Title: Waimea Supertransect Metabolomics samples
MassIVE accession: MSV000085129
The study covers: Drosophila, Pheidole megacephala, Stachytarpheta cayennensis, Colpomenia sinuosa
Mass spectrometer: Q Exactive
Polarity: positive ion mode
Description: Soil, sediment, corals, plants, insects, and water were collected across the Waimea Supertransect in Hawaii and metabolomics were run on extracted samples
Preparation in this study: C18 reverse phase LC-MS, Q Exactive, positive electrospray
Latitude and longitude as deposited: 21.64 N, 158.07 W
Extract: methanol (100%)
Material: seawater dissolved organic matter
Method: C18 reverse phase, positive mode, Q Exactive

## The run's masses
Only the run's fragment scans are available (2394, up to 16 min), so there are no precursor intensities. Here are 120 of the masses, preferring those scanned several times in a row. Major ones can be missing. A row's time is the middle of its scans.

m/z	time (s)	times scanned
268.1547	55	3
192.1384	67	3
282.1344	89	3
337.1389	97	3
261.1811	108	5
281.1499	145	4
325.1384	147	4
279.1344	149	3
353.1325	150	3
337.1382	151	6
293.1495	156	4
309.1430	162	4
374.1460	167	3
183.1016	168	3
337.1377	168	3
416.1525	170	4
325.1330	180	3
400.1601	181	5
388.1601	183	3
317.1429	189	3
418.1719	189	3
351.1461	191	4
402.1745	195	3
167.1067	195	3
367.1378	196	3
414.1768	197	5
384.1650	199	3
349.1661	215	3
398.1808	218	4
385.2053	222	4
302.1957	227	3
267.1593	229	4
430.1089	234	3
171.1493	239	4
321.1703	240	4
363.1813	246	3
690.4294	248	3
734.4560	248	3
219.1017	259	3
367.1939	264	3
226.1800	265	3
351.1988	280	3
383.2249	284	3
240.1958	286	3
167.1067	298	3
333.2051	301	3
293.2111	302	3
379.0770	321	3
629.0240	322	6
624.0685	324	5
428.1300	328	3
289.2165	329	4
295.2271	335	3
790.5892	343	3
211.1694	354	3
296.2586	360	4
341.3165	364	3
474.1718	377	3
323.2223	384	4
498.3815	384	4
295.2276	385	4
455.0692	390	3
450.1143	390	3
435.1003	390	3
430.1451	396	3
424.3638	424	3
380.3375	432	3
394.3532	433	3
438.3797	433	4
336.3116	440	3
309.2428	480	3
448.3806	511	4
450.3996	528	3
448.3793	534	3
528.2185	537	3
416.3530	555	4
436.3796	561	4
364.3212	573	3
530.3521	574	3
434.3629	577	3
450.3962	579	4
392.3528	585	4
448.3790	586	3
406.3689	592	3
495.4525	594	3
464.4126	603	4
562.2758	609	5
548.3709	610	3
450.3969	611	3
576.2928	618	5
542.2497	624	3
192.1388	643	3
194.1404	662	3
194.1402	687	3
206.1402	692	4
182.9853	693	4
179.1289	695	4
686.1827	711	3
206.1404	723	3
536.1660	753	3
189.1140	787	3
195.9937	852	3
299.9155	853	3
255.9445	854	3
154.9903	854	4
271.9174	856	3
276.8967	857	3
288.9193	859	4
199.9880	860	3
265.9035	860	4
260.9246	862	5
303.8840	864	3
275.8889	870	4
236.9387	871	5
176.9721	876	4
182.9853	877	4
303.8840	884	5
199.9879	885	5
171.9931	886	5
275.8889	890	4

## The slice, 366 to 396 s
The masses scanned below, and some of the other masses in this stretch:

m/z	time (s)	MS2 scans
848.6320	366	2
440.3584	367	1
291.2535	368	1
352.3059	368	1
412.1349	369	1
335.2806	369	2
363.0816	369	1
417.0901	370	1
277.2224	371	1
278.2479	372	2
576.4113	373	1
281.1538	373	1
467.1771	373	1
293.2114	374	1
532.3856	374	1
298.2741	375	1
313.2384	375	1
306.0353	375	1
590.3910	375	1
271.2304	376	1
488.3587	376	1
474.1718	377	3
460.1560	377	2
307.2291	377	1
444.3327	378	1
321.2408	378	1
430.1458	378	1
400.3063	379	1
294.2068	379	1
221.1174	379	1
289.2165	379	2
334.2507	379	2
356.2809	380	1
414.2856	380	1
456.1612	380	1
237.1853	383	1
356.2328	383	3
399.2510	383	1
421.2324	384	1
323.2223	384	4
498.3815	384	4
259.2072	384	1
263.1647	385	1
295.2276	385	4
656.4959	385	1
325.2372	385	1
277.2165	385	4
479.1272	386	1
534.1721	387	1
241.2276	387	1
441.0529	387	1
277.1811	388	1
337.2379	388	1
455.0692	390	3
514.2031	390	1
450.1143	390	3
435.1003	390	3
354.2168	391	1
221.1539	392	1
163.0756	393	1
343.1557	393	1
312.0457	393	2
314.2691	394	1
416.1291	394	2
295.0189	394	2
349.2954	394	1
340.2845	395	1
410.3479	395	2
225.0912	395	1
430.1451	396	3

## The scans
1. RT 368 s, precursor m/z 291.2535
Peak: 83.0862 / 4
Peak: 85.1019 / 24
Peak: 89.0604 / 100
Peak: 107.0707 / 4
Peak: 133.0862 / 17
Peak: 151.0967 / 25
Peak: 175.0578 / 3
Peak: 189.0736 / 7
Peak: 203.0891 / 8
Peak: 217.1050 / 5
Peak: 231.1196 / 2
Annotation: [M+H]+ of C16H34O4; a weak lead is 2-[2-(2-decoxyethoxy)ethoxy]ethanol, CCCCCCCCCCOCCOCCOCCO or something close to it. Class: Organooxygen compounds.
Peak assignments: 151.0967: C6H15O4+; 107.0707: C4H11O3+; 85.1019: C6H13+

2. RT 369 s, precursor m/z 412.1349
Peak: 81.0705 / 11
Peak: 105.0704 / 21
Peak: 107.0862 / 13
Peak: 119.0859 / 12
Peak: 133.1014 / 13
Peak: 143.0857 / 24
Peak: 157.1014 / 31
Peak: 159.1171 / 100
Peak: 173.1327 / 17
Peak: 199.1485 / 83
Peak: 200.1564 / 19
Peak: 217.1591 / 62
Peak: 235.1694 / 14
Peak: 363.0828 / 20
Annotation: Ranked ion formulas (unconfirmed): C17H22N3O9+ 0.75. If right, neutral C17H21N3O9, [M+H]+. If C17H22N3O9+: peaks explained: 363.0828 C16H15N2O8+, 217.1591 C15H21O+, 199.1485 C15H19+, 173.1327 C13H17+, 159.1171 C12H15+, 157.1014 C12H13+, 143.0857 C11H11+, 133.1014 C10H13+, 119.0859 C9H11+, 107.0862 C8H11+, 105.0704 C8H9+, 81.0705 C6H9+. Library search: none.

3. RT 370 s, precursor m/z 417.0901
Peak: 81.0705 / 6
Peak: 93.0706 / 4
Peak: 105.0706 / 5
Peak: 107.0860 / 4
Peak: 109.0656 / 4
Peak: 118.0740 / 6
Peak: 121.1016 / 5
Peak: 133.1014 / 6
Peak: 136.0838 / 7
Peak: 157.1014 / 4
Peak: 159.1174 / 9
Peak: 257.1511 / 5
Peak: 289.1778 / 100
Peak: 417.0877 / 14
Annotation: By mass alone: 159.1174 C12H15+, 133.1014 C10H13+, 121.1016 C9H13+, 81.0705 C6H9+. Formula: undetermined. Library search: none.

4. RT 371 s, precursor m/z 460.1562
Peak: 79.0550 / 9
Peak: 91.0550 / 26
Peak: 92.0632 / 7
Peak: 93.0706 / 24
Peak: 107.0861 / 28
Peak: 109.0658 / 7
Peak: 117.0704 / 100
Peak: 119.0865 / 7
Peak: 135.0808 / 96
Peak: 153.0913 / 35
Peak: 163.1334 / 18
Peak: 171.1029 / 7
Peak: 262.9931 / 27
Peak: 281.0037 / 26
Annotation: By mass alone: 171.1029 C9H15O3+, 163.1334 C8H19O3+, 135.0808 C9H11O+, 119.0865 C9H11+, 117.0704 C9H9+, 109.0658 C7H9O+, 107.0861 C8H11+, 93.0706 C7H9+, 91.0550 C7H7+, 79.0550 C6H7+. Possible markers: 91.0550 (benzyl or tropylium). Formula: undetermined. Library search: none.

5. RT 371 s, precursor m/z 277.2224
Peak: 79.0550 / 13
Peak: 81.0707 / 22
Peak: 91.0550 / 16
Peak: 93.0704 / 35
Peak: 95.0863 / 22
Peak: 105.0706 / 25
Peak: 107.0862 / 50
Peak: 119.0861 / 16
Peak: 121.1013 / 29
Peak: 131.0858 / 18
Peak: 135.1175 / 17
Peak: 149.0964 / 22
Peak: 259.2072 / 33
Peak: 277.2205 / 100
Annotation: Formula: undetermined. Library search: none.

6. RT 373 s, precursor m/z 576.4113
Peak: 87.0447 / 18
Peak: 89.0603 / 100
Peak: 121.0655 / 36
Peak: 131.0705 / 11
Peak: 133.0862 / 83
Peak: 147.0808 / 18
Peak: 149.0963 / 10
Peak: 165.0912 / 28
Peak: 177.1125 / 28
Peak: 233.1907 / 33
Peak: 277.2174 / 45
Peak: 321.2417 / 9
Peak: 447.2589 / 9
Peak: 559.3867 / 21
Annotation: Tentatively Anapoe-X-114, CC(C)(C)CC(C)(C)c1ccc(OCCOCCOCCOCCOCCOCCOCCOCCO)cc1 (C30H54O9, [M+NH4]+).
Structure candidates for C30H54O9 [M+NH4]+, most likely first: Anapoe-X-114, CC(C)(C)CC(C)(C)c1ccc(OCCOCCOCCOCCOCCOCCOCCOCCO)cc1, p=0.52; CCCCCCCCc1ccc(OCCOCCOCCOCCOCCOCCOCCOCCO)cc1, p=0.11; not listed, p=0.37
Peak assignments: 559.3867: C30H55O9+; 447.2589: C22H39O9+; 277.2174: C18H29O2+; 233.1907: C16H25O+; 177.1125: C8H17O4+; 165.0912: C10H13O2+; 149.0963: C10H13O+; 147.0808: C10H11O+; 133.0862: C6H13O3+; 131.0705: C6H11O3+; 121.0655: C8H9O+; 89.0603: C4H9O2+; 87.0447: C4H7O2+

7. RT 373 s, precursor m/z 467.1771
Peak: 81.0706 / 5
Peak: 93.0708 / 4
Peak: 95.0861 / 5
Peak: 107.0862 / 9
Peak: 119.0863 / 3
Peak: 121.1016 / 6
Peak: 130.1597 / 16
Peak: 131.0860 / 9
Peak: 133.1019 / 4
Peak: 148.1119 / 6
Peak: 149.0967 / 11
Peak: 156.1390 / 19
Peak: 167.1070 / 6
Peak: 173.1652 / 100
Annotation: By mass alone: 156.1390 C9H18NO+, 149.0967 C10H13O+, 131.0860 C10H11+, 130.1597 C8H20N+, 121.1016 C9H13+, 107.0862 C8H11+, 95.0861 C7H11+. Formula: undetermined. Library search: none.

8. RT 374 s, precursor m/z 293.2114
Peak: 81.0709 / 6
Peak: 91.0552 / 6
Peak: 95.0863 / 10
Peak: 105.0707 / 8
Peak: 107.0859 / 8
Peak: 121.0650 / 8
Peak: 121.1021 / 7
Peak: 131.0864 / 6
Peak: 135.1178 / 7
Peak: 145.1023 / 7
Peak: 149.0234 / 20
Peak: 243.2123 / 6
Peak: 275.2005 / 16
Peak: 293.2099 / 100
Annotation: By mass alone: 145.1023 C11H13+, 135.1178 C10H15+, 131.0864 C10H11+, 121.1021 C9H13+, 107.0859 C8H11+, 105.0707 C8H9+, 95.0863 C7H11+, 91.0552 C7H7+. Possible markers: 91.0552 (benzyl or tropylium). Formula: undetermined. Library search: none.

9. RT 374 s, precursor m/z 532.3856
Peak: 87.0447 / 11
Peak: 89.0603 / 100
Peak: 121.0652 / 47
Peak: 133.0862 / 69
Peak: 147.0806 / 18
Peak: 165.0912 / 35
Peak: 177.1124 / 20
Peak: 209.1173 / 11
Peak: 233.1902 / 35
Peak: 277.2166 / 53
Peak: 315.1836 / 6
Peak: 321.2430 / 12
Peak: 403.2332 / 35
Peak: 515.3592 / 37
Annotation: Likely CC(C)(C)CC(C)(C)c1ccc(OCCOCCOCCOCCOCCOCCOCCO)cc1 (C28H50O8, [M+NH4]+). Class: Benzene and substituted derivatives.
Structure candidates for C28H50O8 [M+NH4]+, most likely first: CC(C)(C)CC(C)(C)c1ccc(OCCOCCOCCOCCOCCOCCOCCO)cc1, p=0.74; not listed, p=0.26
Peak assignments: 515.3592: C28H51O8+; 403.2332: C20H35O8+ from *c1ccc(OCCOCCOCCOCCOCCOCCOCCO)cc1; 277.2166: C18H29O2+ from *CCOCCOc1ccc(C(C)(C)CC(C)(C)C)cc1; 233.1902: C16H25O+ from *CCOc1ccc(C(C)(C)CC(C)(C)C)cc1; 209.1173: C12H17O3+; 165.0912: C10H13O2+; 147.0806: C10H11O+; 121.0652: C8H9O+; 87.0447: C4H7O2+

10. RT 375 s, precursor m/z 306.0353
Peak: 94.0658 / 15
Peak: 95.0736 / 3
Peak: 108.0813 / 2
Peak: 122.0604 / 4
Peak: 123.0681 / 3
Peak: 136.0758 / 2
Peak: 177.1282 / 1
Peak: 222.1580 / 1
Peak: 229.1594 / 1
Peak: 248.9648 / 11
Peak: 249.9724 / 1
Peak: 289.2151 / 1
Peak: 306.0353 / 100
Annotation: Ranked ion formulas (unconfirmed): C15H13ClNO2S+ 0.65; C8H14NNaO8P+ 0.20. If right, neutral C15H12ClNO2S, [M+H]+. If C15H13ClNO2S+: assigned product ions: 136.0758 C8H10NO+, 122.0604 C7H8NO+, 108.0813 C7H10N+, 94.0658 C6H8N+. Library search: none.

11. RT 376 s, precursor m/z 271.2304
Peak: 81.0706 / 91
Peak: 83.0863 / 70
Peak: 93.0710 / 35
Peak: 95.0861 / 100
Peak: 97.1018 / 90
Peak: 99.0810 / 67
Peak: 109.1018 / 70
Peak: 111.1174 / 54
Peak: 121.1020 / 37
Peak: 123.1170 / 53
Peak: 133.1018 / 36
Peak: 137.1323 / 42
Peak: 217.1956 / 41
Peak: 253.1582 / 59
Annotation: Formula: undetermined. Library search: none.

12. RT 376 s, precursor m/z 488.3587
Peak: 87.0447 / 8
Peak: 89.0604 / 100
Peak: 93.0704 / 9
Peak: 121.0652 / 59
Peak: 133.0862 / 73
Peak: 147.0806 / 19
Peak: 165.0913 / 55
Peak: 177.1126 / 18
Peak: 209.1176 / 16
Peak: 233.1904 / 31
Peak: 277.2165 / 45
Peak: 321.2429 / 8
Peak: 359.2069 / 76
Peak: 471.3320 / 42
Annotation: Likely CC(C)(C)CC(C)(C)c1ccc(OCCOCCOCCOCCOCCOCCO)cc1 (C26H46O7, [M+NH4]+). Class: Benzene and substituted derivatives.
Structure candidates for C26H46O7 [M+NH4]+, most likely first: CC(C)(C)CC(C)(C)c1ccc(OCCOCCOCCOCCOCCOCCO)cc1, p=0.78; not listed, p=0.22
Peak assignments: 471.3320: C26H47O7+; 359.2069: C18H31O7+ from *c1ccc(OCCOCCOCCOCCOCCOCCO)cc1; 233.1904: C16H25O+ from *CCOc1ccc(C(C)(C)CC(C)(C)C)cc1; 209.1176: C12H17O3+; 165.0913: C10H13O2+; 147.0806: C10H11O+; 121.0652: C8H9O+; 93.0704: C7H9+; 87.0447: C4H7O2+

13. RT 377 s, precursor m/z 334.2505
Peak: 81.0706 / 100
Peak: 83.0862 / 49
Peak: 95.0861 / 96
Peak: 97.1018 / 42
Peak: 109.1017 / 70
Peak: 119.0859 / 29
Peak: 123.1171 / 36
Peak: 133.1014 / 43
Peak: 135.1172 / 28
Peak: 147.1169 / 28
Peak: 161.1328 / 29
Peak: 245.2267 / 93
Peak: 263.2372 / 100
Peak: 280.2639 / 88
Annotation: By mass alone: 161.1328 C12H17+, 147.1169 C11H15+, 135.1172 C10H15+, 133.1014 C10H13+, 123.1171 C9H15+, 119.0859 C9H11+, 109.1017 C8H13+, 97.1018 C7H13+, 95.0861 C7H11+, 83.0862 C6H11+, 81.0706 C6H9+. Ranked ion formulas (unconfirmed): C19H32N3O2+ 0.10. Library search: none.

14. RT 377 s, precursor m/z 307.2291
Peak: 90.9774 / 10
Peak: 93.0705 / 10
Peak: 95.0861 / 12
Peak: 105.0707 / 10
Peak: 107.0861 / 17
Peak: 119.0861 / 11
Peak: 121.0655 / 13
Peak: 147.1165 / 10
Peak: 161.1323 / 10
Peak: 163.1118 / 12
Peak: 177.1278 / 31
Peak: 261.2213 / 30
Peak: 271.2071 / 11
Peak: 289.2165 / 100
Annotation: By mass alone: 121.0655 C8H9O+, 119.0861 C9H11+, 107.0861 C8H11+, 105.0707 C8H9+, 95.0861 C7H11+, 93.0705 C7H9+. Formula: undetermined. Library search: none.

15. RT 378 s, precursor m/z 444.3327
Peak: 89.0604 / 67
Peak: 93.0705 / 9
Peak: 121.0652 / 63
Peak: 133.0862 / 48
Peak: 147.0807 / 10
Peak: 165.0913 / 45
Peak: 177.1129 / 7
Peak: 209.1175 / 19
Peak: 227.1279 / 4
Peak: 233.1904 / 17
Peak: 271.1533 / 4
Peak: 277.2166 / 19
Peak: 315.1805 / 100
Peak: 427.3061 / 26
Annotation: Likely CC(C)(C)CC(C)(C)c1ccc(OCCOCCOCCOCCOCCO)cc1 (C24H42O6, [M+NH4]+). Class: Benzene and substituted derivatives.
Structure candidates for C24H42O6 [M+NH4]+, most likely first: CC(C)(C)CC(C)(C)c1ccc(OCCOCCOCCOCCOCCO)cc1, p=0.77; not listed, p=0.23
Peak assignments: 427.3061: C24H43O6+; 315.1805: C16H27O6+ from *c1ccc(OCCOCCOCCOCCOCCO)cc1; 233.1904: C16H25O+ from *CCOc1ccc(C(C)(C)CC(C)(C)C)cc1; 227.1279: C12H19O4+; 209.1175: C12H17O3+; 165.0913: C10H13O2+; 147.0807: C10H11O+; 121.0652: C8H9O+; 93.0705: C7H9+

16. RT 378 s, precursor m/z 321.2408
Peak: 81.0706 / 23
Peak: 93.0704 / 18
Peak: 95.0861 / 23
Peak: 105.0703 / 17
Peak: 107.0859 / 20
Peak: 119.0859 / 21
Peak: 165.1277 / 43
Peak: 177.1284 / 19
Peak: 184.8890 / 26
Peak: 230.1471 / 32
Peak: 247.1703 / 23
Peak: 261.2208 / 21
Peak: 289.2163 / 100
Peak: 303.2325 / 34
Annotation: C20H33O3+; most likely C20H32O3 as [M+H]+. No structure assigned.
Peak assignments: 303.2325: C20H31O2+; 289.2163: C19H29O2+; 247.1703: C16H23O2+; 177.1284: C12H17O+; 165.1277: C11H17O+; 119.0859: C9H11+; 107.0859: C8H11+; 105.0703: C8H9+; 95.0861: C7H11+; 93.0704: C7H9+; 81.0706: C6H9+

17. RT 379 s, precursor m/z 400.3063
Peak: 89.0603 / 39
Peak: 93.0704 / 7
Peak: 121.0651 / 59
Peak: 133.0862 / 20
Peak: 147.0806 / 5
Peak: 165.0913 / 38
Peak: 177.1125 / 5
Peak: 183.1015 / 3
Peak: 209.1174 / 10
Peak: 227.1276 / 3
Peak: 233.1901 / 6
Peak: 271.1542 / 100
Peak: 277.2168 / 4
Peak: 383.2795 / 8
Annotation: Likely Triton X-45(n=4), CC(C)(C)CC(C)(C)c1ccc(OCCOCCOCCOCCO)cc1 (C22H38O5, [M+NH4]+). Class: Benzene and substituted derivatives.
Structure candidates for C22H38O5 [M+NH4]+, most likely first: Triton X-45(n=4), CC(C)(C)CC(C)(C)c1ccc(OCCOCCOCCOCCO)cc1, p=0.79; not listed, p=0.21
Peak assignments: 383.2795: C22H39O5+; 271.1542: C14H23O5+ from *c1ccc(OCCOCCOCCOCCO)cc1; 209.1174: C12H17O3+; 165.0913: C10H13O2+; 147.0806: C10H11O+; 121.0651: C8H9O+; 93.0704: C7H9+

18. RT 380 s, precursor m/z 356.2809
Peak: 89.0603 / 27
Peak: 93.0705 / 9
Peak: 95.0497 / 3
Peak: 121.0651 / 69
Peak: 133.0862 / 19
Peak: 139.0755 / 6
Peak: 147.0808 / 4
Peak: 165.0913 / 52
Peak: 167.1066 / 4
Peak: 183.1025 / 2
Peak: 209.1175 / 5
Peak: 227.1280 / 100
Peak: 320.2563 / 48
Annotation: Tentatively CC(C)(C)CC(C)(C)c1ccc(OCCOCCOCCO)cc1 (C20H34O4, [M+NH4]+).
Structure candidates for C20H34O4 [M+NH4]+, most likely first: CC(C)(C)CC(C)(C)c1ccc(OCCOCCOCCO)cc1, p=0.62; CCCCCC(C)(C)c1ccc(OCCOCCOCCO)cc1, p=0.06; not listed, p=0.32
Peak assignments: 227.1280: C12H19O4+; 165.0913: C10H13O2+; 147.0808: C10H11O+; 139.0755: C8H11O2+; 121.0651: C8H9O+; 93.0705: C7H9+

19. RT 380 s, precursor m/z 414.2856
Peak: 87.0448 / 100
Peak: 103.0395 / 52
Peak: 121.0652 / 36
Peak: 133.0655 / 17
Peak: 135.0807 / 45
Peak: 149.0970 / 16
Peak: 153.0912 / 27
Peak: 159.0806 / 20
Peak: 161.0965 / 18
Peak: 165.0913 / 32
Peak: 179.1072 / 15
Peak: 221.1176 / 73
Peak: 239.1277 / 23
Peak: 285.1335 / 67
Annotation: C22H40NO6+; most likely C22H36O6 as [M+NH4]+. No structure assigned.
Structure candidates for C22H36O6 [M+NH4]+, most likely first: CC(C)(C)CC(C)(C)c1ccc(OCCOCCOCCOCC(=O)O)cc1 (in silico), p=0.11; 2-[2-[2-[2-(4-octylphenoxy)ethoxy]ethoxy]ethoxy]acetic acid, CCCCCCCCc1ccc(OCCOCCOCCOCC(=O)O)cc1, p=0.08; CCCCCC(C)(C)c1ccc(OCCOCCOCCOCC(=O)O)cc1, p=0.05; not listed, p=0.76
Peak assignments: 285.1335: C14H21O6+; 221.1176: C13H17O3+; 179.1072: C11H15O2+; 165.0913: C10H13O2+; 161.0965: C11H13O+; 159.0806: C11H11O+; 153.0912: C9H13O2+; 149.0970: C10H13O+; 135.0807: C9H11O+; 133.0655: C9H9O+; 121.0652: C8H9O+; 103.0395: C4H7O3+; 87.0448: C4H7O2+

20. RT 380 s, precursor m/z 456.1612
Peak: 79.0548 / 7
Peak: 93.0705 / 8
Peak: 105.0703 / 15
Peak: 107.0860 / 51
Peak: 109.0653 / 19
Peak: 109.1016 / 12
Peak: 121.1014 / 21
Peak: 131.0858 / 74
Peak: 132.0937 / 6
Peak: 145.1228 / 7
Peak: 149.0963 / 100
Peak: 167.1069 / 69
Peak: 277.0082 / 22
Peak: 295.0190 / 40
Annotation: Ranked ion formulas (unconfirmed): C19H26N3O10+ 0.52. If right, neutral C19H25N3O10, [M+H]+. If C19H26N3O10+: assigned ions: 167.1069 C10H15O2+, 149.0963 C10H13O+, 145.1228 C8H17O2+, 131.0858 C10H11+, 121.1014 C9H13+, 109.1016 C8H13+, 109.0653 C7H9O+, 107.0860 C8H11+, 105.0703 C8H9+, 93.0705 C7H9+, 79.0548 C6H7+. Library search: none.

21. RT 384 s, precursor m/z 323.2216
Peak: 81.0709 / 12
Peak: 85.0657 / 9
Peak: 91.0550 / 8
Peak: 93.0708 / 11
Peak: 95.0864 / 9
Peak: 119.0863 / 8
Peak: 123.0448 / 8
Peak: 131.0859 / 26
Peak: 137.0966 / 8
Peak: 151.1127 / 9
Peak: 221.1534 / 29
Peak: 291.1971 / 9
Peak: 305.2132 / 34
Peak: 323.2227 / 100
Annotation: Composition C19H31O4+; not identified further.
Peak assignments: 323.2227: precursor; 305.2132: C19H29O3+; 291.1971: C18H27O3+; 151.1127: C10H15O+; 137.0966: C9H13O+; 131.0859: C10H11+; 123.0448: C7H7O2+; 119.0863: C9H11+; 95.0864: C7H11+; 93.0708: C7H9+; 91.0550: C7H7+; 85.0657: C5H9O+; 81.0709: C6H9+

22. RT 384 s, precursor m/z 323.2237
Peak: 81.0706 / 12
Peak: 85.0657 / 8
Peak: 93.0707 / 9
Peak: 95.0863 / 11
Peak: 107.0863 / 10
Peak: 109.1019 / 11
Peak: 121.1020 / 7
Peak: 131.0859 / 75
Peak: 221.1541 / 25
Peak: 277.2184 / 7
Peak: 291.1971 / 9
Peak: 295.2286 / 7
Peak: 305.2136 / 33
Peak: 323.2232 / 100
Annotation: Composition C19H31O4+; not identified further.
Peak assignments: 323.2232: precursor; 305.2136: C19H29O3+; 295.2286: C18H31O3+; 291.1971: C18H27O3+; 277.2184: C18H29O2+; 221.1541: C14H21O2+; 131.0859: C10H11+; 121.1020: C9H13+; 109.1019: C8H13+; 107.0863: C8H11+; 95.0863: C7H11+; 93.0707: C7H9+; 85.0657: C5H9O+; 81.0706: C6H9+

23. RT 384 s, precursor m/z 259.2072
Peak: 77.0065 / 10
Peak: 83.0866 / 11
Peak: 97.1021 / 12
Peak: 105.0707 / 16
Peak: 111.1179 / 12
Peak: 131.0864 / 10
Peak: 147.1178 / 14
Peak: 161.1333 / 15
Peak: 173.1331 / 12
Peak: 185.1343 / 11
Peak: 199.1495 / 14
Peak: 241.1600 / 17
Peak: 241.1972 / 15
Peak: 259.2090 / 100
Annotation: Neutral losses: H2O to 241.1972. By mass alone: 173.1331 C13H17+, 161.1333 C12H17+, 147.1178 C11H15+, 131.0864 C10H11+, 111.1179 C8H15+, 105.0707 C8H9+, 97.1021 C7H13+. Formula: undetermined. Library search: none.

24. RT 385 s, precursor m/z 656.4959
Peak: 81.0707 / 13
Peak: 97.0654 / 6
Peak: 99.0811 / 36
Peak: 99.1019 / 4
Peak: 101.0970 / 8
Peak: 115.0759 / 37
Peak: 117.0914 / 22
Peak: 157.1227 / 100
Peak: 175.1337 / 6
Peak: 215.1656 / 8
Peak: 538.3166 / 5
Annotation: C33H70NO11+; most likely C33H66O11 as [M+NH4]+. No structure assigned. Class: Organooxygen compounds.
Structure candidates for C33H66O11 [M+NH4]+, most likely first: C=CCOCC(C)OCC(C)OCC(C)OCC(C)OCC(C)OCC(C)OCC(C)OCC(C)OCC(C)OCC(C)O (in silico), p=0.15; C=CCOC(C)COC(C)COC(C)COC(C)COC(C)COC(C)COC(C)COC(C)COC(C)COC(C)CO (in silico), p=0.05; not listed, p=0.80
Peak assignments: 215.1656: C12H23O3+; 175.1337: C9H19O3+; 157.1227: C9H17O2+; 117.0914: C6H13O2+; 115.0759: C6H11O2+; 101.0970: C6H13O+; 99.0811: C6H11O+; 97.0654: C6H9O+; 81.0707: C6H9+

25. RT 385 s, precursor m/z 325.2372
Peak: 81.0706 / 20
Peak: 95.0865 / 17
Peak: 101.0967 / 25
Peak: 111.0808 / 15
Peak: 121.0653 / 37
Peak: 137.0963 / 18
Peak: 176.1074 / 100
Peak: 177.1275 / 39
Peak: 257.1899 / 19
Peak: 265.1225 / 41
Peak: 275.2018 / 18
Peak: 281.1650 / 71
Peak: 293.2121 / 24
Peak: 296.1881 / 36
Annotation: Neutral losses: CH4O to 293.2121. By mass alone: 121.0653 C8H9O+, 111.0808 C7H11O+, 101.0967 C6H13O+, 95.0865 C7H11+, 81.0706 C6H9+. Formula: undetermined. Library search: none.

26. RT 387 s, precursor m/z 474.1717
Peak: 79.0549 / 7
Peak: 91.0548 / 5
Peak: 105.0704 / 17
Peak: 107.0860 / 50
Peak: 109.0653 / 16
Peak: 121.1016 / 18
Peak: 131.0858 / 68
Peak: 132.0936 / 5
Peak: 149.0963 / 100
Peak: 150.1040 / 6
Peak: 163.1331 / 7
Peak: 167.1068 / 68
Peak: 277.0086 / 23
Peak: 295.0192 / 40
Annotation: By mass alone: 163.1331 C8H19O3+, 131.0858 C10H11+, 121.1016 C9H13+, 109.0653 C7H9O+, 107.0860 C8H11+, 105.0704 C8H9+, 91.0548 C7H7+, 79.0549 C6H7+. Ranked ion formulas (unconfirmed): C19H28N3O11+ 0.11. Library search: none.

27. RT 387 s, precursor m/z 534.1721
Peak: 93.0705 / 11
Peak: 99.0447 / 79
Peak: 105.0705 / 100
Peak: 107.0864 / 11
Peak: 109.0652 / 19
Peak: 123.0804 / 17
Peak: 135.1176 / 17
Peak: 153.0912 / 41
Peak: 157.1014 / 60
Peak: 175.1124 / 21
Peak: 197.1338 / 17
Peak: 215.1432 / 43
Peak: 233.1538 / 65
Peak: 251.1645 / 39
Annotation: By mass alone: 157.1014 C12H13+, 135.1176 C10H15+, 109.0652 C7H9O+, 107.0864 C8H11+, 105.0705 C8H9+, 99.0447 C5H7O2+, 93.0705 C7H9+. Ranked ion formulas (unconfirmed): C24H28N3O11+ 0.39. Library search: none.

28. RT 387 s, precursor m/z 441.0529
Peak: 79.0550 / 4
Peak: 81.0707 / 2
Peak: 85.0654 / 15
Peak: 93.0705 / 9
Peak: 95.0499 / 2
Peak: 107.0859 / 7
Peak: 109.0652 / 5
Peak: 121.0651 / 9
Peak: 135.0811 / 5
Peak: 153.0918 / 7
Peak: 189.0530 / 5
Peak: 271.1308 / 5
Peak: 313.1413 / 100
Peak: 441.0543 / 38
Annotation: By mass alone: 135.0811 C9H11O+, 121.0651 C8H9O+, 109.0652 C7H9O+, 107.0859 C8H11+, 93.0705 C7H9+, 85.0654 C5H9O+. Formula: undetermined. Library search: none.

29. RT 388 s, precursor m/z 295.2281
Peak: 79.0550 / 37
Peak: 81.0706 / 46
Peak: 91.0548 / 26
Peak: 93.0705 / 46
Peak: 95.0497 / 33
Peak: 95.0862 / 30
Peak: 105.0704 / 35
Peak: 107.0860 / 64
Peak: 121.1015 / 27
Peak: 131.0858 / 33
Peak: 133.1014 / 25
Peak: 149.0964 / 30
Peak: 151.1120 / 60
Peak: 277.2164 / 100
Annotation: Composition C18H31O3+; not identified further. Class: Fatty Acyls.
Peak assignments: 277.2164: C18H29O2+; 151.1120: C10H15O+; 149.0964: C10H13O+; 133.1014: C10H13+; 131.0858: C10H11+; 121.1015: C9H13+; 107.0860: C8H11+; 105.0704: C8H9+; 95.0862: C7H11+; 95.0497: C6H7O+; 93.0705: C7H9+; 91.0548: C7H7+; 81.0706: C6H9+; 79.0550: C6H7+

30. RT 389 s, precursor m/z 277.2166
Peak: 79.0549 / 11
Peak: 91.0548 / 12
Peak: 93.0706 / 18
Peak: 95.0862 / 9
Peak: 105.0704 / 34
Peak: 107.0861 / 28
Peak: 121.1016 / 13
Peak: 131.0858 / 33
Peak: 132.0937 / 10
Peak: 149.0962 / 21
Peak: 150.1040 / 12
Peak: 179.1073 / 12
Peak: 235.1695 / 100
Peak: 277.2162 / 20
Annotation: Composition C18H29O2+; not identified further.
Peak assignments: 277.2162: precursor; 235.1695: C15H23O2+; 179.1073: C11H15O2+; 150.1040: C10H14O+•; 149.0962: C10H13O+; 131.0858: C10H11+; 121.1016: C9H13+; 107.0861: C8H11+; 105.0704: C8H9+; 95.0862: C7H11+; 93.0706: C7H9+; 91.0548: C7H7+; 79.0549: C6H7+

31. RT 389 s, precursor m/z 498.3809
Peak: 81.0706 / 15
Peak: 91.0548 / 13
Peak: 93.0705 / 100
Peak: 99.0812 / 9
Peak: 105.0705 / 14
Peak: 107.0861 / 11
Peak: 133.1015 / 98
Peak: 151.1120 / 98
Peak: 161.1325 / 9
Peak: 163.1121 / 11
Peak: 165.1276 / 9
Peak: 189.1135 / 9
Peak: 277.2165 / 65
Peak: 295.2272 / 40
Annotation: Ranked ion formulas (unconfirmed): C28H52NO6+ 0.52. If C28H52NO6+: fragments: 295.2272 C18H31O3+, 277.2165 C18H29O2+, 189.1135 C9H17O4+, 165.1276 C11H17O+, 163.1121 C11H15O+, 161.1325 C12H17+, 151.1120 C10H15O+, 133.1015 C10H13+, 107.0861 C8H11+, 105.0705 C8H9+, 99.0812 C6H11O+, 93.0705 C7H9+, 91.0548 C7H7+, 81.0706 C6H9+. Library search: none.

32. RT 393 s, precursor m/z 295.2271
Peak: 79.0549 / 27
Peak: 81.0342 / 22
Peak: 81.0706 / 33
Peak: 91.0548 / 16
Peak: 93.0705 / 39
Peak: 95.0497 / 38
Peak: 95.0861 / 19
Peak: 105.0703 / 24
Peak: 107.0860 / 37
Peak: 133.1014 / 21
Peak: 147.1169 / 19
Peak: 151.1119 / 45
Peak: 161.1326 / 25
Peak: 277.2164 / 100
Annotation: A weak lead: FA 18:3;O, C18H30O3, [M+H]+.
Peak assignments: 277.2164: C18H29O2+; 161.1326: C12H17+; 151.1119: C10H15O+; 147.1169: C11H15+; 133.1014: C10H13+; 107.0860: C8H11+; 105.0703: C8H9+; 95.0861: C7H11+; 95.0497: C6H7O+; 93.0705: C7H9+; 91.0548: C7H7+; 81.0706: C6H9+; 81.0342: C5H5O+; 79.0549: C6H7+

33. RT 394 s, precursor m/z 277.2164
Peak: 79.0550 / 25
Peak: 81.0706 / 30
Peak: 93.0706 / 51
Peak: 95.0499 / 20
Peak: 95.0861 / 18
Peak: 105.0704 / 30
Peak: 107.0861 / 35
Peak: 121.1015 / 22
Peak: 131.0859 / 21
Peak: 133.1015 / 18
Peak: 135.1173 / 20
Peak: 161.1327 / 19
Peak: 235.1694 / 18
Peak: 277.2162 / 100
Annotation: Composition C18H29O2+; not identified further.
Peak assignments: 277.2162: precursor; 235.1694: C15H23O2+; 161.1327: C12H17+; 135.1173: C10H15+; 133.1015: C10H13+; 131.0859: C10H11+; 121.1015: C9H13+; 107.0861: C8H11+; 105.0704: C8H9+; 95.0861: C7H11+; 95.0499: C6H7O+; 93.0706: C7H9+; 81.0706: C6H9+; 79.0550: C6H7+

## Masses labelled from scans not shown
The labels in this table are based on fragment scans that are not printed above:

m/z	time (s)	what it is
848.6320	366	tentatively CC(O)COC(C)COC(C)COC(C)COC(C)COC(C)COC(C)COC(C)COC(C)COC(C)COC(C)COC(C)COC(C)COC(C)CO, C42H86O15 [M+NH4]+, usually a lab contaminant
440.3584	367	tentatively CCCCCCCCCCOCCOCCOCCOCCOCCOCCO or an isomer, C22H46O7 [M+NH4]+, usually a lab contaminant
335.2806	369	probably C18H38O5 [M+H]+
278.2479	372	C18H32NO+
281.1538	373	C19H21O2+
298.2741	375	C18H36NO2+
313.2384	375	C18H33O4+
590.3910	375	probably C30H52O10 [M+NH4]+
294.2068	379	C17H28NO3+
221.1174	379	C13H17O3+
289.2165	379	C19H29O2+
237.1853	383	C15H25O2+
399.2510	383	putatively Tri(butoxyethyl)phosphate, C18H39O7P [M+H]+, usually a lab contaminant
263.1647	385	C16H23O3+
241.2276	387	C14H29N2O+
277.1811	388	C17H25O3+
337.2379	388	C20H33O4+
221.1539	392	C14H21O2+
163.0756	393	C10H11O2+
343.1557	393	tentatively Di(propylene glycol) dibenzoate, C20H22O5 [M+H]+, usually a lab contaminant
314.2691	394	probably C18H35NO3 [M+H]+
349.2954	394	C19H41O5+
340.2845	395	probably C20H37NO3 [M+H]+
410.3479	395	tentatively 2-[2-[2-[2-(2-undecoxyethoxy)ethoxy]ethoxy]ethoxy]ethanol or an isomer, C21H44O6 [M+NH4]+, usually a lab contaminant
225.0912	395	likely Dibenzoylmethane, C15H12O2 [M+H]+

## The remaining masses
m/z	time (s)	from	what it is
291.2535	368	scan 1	tentatively 2-[2-(2-decoxyethoxy)ethoxy]ethanol or an isomer, C16H34O4 [M+H]+, usually a lab contaminant
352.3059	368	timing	probably [M+NH4]+ of the molecule that gives 335.2806 (C18H38O5)
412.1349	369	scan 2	unknown
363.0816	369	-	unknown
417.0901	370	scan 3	unknown
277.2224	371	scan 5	unknown
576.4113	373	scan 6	tentatively Anapoe-X-114, C30H54O9 [M+NH4]+, usually a lab contaminant
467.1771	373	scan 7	unknown
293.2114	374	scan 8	unknown
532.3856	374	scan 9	likely CC(C)(C)CC(C)(C)c1ccc(OCCOCCOCCOCCOCCOCCOCCO)cc1, C28H50O8 [M+NH4]+, usually a lab contaminant
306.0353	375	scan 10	unknown
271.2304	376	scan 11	unknown
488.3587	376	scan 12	likely CC(C)(C)CC(C)(C)c1ccc(OCCOCCOCCOCCOCCOCCO)cc1, C26H46O7 [M+NH4]+, usually a lab contaminant
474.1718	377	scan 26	unknown
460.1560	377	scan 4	unknown
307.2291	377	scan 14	unknown
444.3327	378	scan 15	likely CC(C)(C)CC(C)(C)c1ccc(OCCOCCOCCOCCOCCO)cc1, C24H42O6 [M+NH4]+, usually a lab contaminant
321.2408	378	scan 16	probably C20H32O3 [M+H]+
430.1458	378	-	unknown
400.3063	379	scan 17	likely Triton X-45(n=4), C22H38O5 [M+NH4]+, usually a lab contaminant
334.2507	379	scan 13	unknown
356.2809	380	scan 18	tentatively CC(C)(C)CC(C)(C)c1ccc(OCCOCCOCCO)cc1, C20H34O4 [M+NH4]+, usually a lab contaminant
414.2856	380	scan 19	probably C22H36O6 [M+NH4]+
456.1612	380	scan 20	unknown
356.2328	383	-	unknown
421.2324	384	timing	probably [M+Na]+ of the molecule that gives 399.2510 (putatively Tri(butoxyethyl)phosphate), usually a lab contaminant
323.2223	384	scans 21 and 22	C19H31O4+
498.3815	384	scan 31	unknown
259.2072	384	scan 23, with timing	probably [M+H-2H2O]+ of the molecule that gives 295.2276 (tentatively FA 18:3;O)
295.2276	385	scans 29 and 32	tentatively FA 18:3;O, C18H30O3 [M+H]+
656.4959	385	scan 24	probably C33H66O11 [M+NH4]+
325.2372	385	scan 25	unknown
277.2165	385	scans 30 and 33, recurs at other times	C18H29O2+ (perhaps background, or a peak's tail)
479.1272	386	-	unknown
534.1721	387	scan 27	unknown
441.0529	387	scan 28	unknown
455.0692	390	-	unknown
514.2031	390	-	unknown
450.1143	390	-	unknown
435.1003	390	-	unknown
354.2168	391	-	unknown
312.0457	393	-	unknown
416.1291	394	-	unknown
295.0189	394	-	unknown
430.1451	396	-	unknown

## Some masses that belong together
- At 369 s, 2 masses probably come from one molecule, C18H38O5: 335.2806 [M+H]+ and 352.3059 [M+NH4]+.
- At 383 s, 2 masses probably come from one molecule, putatively Tri(butoxyethyl)phosphate (C18H39O7P), usually a lab contaminant: 399.2510 [M+H]+ and 421.2324 [M+Na]+.
- At 385 s, 2 masses probably come from one molecule, tentatively FA 18:3;O (C18H30O3): 295.2276 [M+H]+ and 259.2072 [M+H-2H2O]+.